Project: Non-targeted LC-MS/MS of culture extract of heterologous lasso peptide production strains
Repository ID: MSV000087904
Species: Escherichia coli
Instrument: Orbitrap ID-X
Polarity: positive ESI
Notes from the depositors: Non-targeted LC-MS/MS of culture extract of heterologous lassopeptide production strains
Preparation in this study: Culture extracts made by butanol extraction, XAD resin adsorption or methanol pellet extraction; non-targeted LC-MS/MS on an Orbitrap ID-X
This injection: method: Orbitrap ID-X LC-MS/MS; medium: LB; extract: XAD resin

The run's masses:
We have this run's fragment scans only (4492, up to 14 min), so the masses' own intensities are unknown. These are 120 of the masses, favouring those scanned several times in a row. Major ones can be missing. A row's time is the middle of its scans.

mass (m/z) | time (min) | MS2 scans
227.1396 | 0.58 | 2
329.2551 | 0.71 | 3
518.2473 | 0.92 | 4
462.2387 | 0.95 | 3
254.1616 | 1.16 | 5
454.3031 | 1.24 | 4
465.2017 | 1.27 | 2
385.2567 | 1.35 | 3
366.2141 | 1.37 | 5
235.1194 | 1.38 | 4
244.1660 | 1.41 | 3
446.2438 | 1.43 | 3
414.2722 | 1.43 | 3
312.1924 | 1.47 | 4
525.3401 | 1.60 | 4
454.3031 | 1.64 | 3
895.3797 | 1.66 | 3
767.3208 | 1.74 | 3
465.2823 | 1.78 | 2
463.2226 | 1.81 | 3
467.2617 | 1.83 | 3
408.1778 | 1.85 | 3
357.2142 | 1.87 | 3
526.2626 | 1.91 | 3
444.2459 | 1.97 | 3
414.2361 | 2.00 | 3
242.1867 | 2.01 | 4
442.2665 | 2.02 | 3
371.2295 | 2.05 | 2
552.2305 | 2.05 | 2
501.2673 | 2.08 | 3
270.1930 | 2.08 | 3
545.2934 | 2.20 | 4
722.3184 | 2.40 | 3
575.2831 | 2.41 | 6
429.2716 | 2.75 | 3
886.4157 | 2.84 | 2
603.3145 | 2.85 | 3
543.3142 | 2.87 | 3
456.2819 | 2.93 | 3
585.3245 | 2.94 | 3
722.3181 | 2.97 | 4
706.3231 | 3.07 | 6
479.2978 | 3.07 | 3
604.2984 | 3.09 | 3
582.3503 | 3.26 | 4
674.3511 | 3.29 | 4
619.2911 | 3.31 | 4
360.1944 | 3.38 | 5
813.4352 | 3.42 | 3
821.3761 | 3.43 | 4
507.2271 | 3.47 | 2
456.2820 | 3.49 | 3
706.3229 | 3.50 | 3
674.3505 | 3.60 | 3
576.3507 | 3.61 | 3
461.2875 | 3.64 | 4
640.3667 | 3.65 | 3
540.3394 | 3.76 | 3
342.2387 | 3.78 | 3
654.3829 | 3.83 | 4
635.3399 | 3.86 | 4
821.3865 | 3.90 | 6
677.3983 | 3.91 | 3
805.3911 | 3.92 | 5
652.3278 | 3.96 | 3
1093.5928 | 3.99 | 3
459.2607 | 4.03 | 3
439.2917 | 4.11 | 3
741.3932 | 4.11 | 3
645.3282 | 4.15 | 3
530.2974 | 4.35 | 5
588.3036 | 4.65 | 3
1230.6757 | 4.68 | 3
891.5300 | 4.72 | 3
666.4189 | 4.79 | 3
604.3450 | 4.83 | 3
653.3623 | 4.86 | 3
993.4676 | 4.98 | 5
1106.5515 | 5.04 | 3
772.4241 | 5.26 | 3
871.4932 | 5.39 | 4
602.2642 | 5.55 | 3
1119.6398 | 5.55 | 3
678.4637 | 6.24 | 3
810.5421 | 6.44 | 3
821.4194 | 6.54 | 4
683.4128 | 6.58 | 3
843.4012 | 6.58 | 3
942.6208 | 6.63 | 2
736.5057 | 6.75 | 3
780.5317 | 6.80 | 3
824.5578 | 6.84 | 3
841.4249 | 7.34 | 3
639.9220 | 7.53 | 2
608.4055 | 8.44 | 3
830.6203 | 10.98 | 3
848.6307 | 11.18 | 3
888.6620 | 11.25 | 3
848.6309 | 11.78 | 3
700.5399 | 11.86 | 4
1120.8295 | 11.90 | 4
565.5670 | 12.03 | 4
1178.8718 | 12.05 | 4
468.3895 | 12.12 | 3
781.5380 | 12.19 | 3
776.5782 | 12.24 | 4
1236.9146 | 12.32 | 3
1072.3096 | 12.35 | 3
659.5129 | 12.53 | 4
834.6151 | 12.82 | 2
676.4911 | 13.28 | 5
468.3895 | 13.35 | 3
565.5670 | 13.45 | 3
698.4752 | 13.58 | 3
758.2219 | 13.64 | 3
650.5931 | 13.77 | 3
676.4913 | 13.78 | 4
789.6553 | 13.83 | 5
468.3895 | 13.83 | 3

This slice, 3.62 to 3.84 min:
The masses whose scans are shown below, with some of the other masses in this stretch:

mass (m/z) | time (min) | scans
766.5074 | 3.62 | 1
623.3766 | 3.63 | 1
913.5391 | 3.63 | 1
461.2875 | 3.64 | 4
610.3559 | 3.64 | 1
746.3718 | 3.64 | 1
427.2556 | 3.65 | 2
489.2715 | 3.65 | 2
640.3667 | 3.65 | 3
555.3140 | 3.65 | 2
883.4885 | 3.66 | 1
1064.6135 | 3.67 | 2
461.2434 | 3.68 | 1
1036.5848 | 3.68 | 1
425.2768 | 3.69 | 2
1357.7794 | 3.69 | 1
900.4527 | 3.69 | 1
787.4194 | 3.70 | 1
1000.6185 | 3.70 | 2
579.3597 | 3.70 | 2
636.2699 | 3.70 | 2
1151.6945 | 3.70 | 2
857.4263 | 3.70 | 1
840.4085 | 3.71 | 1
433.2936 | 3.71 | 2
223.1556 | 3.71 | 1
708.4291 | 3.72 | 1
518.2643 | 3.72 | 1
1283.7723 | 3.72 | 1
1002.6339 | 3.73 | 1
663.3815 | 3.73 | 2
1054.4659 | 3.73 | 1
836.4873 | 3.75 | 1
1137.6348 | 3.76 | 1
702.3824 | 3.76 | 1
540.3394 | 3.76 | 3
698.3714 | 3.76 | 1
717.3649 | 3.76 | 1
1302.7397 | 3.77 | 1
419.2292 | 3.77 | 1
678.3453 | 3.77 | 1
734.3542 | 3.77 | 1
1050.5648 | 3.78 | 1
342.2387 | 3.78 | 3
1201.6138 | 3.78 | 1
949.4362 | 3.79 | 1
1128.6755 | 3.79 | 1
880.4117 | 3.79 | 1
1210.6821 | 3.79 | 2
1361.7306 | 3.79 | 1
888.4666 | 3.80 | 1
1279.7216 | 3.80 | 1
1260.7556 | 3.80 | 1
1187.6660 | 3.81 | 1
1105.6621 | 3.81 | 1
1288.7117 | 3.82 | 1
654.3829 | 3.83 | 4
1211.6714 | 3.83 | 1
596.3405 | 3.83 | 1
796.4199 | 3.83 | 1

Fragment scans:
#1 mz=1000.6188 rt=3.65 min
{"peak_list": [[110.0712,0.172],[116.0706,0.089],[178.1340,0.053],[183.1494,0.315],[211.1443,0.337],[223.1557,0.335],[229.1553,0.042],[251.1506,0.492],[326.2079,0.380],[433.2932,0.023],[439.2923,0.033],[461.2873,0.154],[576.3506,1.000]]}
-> Small ions: 116.0706 C5H10NO2+, 110.0712 C5H8N3+.

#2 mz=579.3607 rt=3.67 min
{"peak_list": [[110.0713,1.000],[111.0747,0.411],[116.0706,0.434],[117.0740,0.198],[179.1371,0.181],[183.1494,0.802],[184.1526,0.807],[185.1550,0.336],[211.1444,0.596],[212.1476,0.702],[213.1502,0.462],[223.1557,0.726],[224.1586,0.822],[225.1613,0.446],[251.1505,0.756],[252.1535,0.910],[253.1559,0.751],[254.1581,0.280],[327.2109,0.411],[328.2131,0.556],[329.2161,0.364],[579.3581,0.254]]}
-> Small ions: 116.0706 C5H10NO2+, 110.0713 C5H8N3+.

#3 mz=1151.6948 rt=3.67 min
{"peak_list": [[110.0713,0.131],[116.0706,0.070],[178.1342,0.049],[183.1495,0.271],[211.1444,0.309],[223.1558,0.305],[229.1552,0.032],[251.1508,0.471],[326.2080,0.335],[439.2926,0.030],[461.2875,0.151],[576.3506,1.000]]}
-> Composition C56H91N14O12+; not identified further. Confidence 0.97. Likely class: Polypeptides.

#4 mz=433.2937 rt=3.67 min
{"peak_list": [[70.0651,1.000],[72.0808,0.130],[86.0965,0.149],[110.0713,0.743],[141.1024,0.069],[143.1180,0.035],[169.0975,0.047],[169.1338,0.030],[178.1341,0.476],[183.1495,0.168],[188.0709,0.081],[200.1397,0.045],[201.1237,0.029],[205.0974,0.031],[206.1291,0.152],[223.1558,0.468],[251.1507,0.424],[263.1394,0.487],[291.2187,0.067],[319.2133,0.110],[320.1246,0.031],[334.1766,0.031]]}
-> Small ions: 141.1024 C7H13N2O+, 110.0713 C5H8N3+, 86.0965 C5H12N+, 72.0808 C4H10N+, 70.0651 C4H8N+.

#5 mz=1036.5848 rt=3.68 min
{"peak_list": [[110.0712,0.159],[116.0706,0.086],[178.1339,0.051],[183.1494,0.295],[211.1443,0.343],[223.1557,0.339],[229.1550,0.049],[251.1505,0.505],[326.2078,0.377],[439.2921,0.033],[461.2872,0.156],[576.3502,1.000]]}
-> Small ions: 116.0706 C5H10NO2+, 110.0712 C5H8N3+.

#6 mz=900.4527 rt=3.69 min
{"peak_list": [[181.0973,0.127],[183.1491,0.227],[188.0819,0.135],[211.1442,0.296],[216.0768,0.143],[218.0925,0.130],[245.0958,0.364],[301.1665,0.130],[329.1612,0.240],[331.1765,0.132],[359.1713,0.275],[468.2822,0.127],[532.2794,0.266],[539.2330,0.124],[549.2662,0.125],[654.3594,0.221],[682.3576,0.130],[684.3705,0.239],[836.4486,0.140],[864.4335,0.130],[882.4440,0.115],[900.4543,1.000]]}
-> Unassigned.

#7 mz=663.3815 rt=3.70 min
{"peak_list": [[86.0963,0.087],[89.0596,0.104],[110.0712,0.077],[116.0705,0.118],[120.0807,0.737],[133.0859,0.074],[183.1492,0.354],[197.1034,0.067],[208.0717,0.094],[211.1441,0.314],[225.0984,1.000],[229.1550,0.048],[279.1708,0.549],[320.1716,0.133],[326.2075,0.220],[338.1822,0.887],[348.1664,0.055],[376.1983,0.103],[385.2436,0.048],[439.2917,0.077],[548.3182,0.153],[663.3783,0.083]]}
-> Small ions: 120.0807 C8H10N+, 116.0705 C5H10NO2+, 110.0712 C5H8N3+, 89.0596 C4H9O2+, 86.0963 C5H12N+. Formula candidates: C30H55N4O12+, score 0.09.

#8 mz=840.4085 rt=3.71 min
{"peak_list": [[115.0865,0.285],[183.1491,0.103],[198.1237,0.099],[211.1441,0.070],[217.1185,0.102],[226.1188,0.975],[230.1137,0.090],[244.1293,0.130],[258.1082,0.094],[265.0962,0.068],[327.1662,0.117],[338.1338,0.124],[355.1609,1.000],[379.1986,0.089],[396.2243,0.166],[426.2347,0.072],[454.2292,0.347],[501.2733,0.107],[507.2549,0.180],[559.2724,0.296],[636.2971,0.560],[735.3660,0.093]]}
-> Tentative composition C34H59N9NaO14+. This ion alone may not settle the call. Confidence 0.86.

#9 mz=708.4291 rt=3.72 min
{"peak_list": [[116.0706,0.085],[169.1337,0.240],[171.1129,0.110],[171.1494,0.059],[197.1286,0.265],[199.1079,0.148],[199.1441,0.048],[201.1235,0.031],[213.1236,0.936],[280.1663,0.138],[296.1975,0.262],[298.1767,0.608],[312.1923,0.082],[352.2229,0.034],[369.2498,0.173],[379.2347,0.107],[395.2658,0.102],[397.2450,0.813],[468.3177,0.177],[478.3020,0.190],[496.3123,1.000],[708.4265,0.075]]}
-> [M+H]+ of C34H57N7O9; probably CC(C)C(NC(=O)C(NC(=O)C1CCCN1C(=O)C(N)C(C)O)C(C)C)C(=O)NC(C(=O)N1CCCC1C(=O)N1CCCC1C(=O)O)C(C)C or a near isomer. Confidence 0.79. Likely class: Polypeptides.

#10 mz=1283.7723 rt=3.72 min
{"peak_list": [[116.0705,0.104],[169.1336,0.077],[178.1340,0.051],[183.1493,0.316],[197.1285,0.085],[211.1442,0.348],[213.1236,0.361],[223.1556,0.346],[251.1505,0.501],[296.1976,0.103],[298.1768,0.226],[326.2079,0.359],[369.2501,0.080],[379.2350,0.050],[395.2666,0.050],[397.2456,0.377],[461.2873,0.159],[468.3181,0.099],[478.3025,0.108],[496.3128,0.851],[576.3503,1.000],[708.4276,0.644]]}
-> Small ions: 169.1336 C9H17N2O+, 116.0705 C5H10NO2+.

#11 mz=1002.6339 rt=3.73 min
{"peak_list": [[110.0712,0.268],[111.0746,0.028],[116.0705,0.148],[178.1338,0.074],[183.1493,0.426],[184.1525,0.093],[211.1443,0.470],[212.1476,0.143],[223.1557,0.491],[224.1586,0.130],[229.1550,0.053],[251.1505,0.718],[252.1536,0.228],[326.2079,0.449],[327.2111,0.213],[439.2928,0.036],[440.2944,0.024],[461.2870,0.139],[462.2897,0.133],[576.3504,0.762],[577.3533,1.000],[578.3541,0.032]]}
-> Small ions: 116.0705 C5H10NO2+, 110.0712 C5H8N3+.

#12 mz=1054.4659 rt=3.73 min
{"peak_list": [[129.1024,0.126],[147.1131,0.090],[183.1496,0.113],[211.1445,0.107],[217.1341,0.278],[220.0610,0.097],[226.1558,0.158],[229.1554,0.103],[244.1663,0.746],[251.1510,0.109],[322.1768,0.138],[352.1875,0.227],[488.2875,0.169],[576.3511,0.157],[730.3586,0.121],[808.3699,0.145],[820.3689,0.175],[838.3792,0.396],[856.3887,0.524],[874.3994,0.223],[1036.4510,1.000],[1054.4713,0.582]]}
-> Precursor loses H2O to 1036.4510, C6H12O6 to 874.3994, C12H20O10 to 730.3586. Small ions: 147.1131 C6H15N2O2+, 129.1024 C6H13N2O+.

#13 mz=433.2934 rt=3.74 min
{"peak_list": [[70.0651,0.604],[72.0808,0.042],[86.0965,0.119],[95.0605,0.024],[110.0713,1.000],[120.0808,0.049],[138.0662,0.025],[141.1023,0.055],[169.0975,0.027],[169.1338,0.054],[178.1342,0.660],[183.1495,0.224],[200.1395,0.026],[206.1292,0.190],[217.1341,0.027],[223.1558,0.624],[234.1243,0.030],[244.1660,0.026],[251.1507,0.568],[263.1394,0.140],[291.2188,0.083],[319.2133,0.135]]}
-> Small ions: 169.1338 C9H17N2O+, 141.1023 C7H13N2O+, 110.0713 C5H8N3+, 86.0965 C5H12N+, 70.0651 C4H8N+. Formula candidates: C22H37N6O3+, score 0.10.

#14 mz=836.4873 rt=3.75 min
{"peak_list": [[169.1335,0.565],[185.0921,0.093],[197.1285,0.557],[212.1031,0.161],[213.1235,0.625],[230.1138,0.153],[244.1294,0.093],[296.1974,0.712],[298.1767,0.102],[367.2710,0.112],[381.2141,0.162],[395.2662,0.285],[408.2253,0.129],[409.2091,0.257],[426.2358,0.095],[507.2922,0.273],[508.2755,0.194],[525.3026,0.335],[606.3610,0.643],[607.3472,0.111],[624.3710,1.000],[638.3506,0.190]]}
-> C39H66N9O11+; most likely C39H65N9O11 as [M+H]+. No structure assigned. Confidence 0.78.

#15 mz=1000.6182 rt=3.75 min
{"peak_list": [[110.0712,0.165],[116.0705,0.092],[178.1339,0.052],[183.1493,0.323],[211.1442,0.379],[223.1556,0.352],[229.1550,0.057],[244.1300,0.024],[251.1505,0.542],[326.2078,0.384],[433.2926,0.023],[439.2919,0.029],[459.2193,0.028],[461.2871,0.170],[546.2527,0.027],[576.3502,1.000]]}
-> Small ions: 116.0705 C5H10NO2+, 110.0712 C5H8N3+.

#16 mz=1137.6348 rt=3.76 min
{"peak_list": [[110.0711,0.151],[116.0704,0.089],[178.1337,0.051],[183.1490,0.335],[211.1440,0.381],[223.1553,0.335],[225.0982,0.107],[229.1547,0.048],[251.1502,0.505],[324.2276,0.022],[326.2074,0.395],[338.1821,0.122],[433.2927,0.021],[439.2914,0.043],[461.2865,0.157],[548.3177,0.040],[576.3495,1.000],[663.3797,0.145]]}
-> Small ions: 116.0704 C5H10NO2+, 110.0711 C5H8N3+.

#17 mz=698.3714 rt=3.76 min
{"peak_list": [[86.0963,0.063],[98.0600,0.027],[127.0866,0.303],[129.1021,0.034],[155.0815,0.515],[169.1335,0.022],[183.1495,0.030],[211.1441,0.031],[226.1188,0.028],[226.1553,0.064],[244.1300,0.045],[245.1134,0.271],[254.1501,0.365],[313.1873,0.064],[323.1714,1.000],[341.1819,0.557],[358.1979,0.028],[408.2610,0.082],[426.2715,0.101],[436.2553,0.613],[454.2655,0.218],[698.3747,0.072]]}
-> Small ions: 155.0815 C7H11N2O2+, 127.0866 C6H11N2O+, 86.0963 C5H12N+.

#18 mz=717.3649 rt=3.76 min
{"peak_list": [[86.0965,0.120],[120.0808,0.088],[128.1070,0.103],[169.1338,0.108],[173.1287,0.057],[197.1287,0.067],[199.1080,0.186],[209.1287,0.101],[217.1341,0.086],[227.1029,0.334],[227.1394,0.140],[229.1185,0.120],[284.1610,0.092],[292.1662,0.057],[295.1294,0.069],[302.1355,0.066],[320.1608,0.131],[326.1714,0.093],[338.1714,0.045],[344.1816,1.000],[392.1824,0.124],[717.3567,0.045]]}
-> Small ions: 173.1287 C8H17N2O2+, 169.1338 C9H17N2O+, 128.1070 C7H14NO+, 120.0808 C8H10N+, 86.0965 C5H12N+. Formula candidates: C30H57N2O17+, score 0.08.

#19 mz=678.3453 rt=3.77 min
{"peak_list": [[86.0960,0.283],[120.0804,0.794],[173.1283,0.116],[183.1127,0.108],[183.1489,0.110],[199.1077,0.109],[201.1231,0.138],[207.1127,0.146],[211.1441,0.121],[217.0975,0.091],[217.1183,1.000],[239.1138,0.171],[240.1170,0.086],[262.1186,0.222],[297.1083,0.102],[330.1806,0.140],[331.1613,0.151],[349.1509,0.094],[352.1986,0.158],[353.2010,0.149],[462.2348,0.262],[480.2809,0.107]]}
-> Tentative composition C31H48N7O10+. The call may need more than this one scan. Confidence 0.59.
Candidates for C31H47N7O10 [M+H]+, with the chance of each:
- 10% CC(NC(=O)C1CCCN1C(=O)C(CO)NC(=O)C(NC(=O)CN)C(C)C)C(=O)NC(C(=O)NC(Cc1ccccc1)C(=O)O)C(C)O (in silico)
- 90% not listed

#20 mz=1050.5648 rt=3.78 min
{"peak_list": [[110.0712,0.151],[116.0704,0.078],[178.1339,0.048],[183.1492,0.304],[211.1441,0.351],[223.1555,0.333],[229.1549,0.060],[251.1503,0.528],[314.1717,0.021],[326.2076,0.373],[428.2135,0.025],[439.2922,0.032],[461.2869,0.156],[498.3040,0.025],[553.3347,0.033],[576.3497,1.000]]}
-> Small ions: 116.0704 C5H10NO2+, 110.0712 C5H8N3+.

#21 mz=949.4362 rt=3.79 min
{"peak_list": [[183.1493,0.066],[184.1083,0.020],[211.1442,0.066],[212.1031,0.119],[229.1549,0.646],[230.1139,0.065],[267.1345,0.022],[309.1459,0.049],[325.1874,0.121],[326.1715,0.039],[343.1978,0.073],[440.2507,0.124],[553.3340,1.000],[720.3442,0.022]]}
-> Tentative composition C40H69N8O14S2+. This ion alone may not settle the call. Confidence 0.63.

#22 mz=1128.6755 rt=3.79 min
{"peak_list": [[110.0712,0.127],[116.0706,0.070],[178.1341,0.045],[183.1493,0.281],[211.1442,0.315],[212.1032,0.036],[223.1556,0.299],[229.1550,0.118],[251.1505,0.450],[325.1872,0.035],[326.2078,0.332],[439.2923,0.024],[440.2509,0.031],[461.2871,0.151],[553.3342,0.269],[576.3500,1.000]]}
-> Small ions: 116.0706 C5H10NO2+, 110.0712 C5H8N3+.

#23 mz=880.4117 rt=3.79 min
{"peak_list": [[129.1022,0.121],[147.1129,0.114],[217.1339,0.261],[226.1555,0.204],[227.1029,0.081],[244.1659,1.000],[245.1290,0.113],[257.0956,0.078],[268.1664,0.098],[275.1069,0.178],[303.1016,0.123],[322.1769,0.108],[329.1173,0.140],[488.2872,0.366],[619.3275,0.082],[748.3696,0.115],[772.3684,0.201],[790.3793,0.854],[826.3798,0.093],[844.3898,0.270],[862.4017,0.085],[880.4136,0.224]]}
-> Precursor loses 2 H2O to 844.3898, C5H8O4 to 748.3696. Small ions: 147.1129 C6H15N2O2+, 129.1022 C6H13N2O+.

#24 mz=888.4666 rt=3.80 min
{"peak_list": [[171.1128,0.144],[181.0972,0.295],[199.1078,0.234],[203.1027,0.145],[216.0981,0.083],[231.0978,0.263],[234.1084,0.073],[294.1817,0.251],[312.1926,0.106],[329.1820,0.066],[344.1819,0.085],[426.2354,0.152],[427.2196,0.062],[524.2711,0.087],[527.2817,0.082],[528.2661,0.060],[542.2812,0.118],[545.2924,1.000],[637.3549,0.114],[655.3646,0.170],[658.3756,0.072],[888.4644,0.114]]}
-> C38H66N9O15+; most likely C38H65N9O15 as [M+H]+. No structure assigned. Confidence 0.78.

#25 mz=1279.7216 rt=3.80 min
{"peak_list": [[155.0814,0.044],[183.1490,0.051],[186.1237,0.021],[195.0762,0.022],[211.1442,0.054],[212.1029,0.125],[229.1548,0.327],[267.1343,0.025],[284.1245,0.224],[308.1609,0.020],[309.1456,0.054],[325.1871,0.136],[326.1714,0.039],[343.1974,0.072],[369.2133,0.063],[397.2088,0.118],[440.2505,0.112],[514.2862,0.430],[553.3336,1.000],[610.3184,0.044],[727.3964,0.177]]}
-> C58H99N14O18+; most likely C29H49N7O9 as [2M+H]+. No structure assigned. Confidence 0.87. Likely class: Polypeptides. This ion alone may not settle the call.

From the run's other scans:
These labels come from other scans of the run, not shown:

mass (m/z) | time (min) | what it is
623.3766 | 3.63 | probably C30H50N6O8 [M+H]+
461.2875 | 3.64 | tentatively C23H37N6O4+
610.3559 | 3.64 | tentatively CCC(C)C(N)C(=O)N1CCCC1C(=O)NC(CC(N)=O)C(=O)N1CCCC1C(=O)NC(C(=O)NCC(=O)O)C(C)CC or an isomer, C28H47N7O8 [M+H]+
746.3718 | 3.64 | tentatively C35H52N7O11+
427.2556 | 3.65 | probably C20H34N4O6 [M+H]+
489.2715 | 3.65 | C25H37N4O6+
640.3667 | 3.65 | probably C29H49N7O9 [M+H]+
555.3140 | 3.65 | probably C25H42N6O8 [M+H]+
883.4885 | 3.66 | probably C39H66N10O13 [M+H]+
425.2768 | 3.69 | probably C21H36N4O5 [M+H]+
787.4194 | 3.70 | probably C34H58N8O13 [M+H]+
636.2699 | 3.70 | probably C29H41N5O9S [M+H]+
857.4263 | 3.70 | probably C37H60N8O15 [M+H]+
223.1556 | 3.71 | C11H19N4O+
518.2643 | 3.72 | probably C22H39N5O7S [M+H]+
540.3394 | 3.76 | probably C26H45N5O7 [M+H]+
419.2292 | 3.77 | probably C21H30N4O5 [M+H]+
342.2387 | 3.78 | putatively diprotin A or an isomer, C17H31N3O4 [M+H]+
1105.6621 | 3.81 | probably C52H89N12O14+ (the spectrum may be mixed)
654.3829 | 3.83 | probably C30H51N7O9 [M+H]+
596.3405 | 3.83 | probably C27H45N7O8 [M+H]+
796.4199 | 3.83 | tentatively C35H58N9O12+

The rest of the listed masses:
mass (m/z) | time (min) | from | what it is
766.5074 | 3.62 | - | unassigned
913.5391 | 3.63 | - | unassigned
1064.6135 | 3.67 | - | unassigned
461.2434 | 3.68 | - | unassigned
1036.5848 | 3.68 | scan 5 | unassigned
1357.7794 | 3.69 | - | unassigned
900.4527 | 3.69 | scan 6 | unassigned
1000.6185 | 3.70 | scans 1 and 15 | unassigned
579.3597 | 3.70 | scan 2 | unassigned
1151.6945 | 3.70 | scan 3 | C56H91N14O12+
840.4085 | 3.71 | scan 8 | tentatively C34H59N9NaO14+
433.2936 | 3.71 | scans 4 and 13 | unassigned
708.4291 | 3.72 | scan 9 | likely CC(C)C(NC(=O)C(NC(=O)C1CCCN1C(=O)C(N)C(C)O)C(C)C)C(=O)NC(C(=O)N1CCCC1C(=O)N1CCCC1C(=O)O)C(C)C or an isomer, C34H57N7O9 [M+H]+
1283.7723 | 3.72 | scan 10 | unassigned
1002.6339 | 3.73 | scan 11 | unassigned
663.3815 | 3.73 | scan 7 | unassigned
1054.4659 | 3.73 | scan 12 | unassigned
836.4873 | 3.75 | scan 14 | probably C39H65N9O11 [M+H]+
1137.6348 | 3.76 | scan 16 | unassigned
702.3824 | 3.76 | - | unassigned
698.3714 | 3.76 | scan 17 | unassigned
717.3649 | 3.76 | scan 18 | unassigned
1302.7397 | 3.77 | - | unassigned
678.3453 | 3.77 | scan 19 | tentatively C31H48N7O10+
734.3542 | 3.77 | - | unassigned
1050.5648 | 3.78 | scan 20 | unassigned
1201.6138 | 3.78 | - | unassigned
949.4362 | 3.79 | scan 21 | tentatively C40H69N8O14S2+
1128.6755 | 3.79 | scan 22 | unassigned
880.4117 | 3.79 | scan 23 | unassigned
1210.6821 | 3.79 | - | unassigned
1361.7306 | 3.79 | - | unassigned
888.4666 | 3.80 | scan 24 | probably C38H65N9O15 [M+H]+
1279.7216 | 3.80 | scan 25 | probably C29H49N7O9 [2M+H]+
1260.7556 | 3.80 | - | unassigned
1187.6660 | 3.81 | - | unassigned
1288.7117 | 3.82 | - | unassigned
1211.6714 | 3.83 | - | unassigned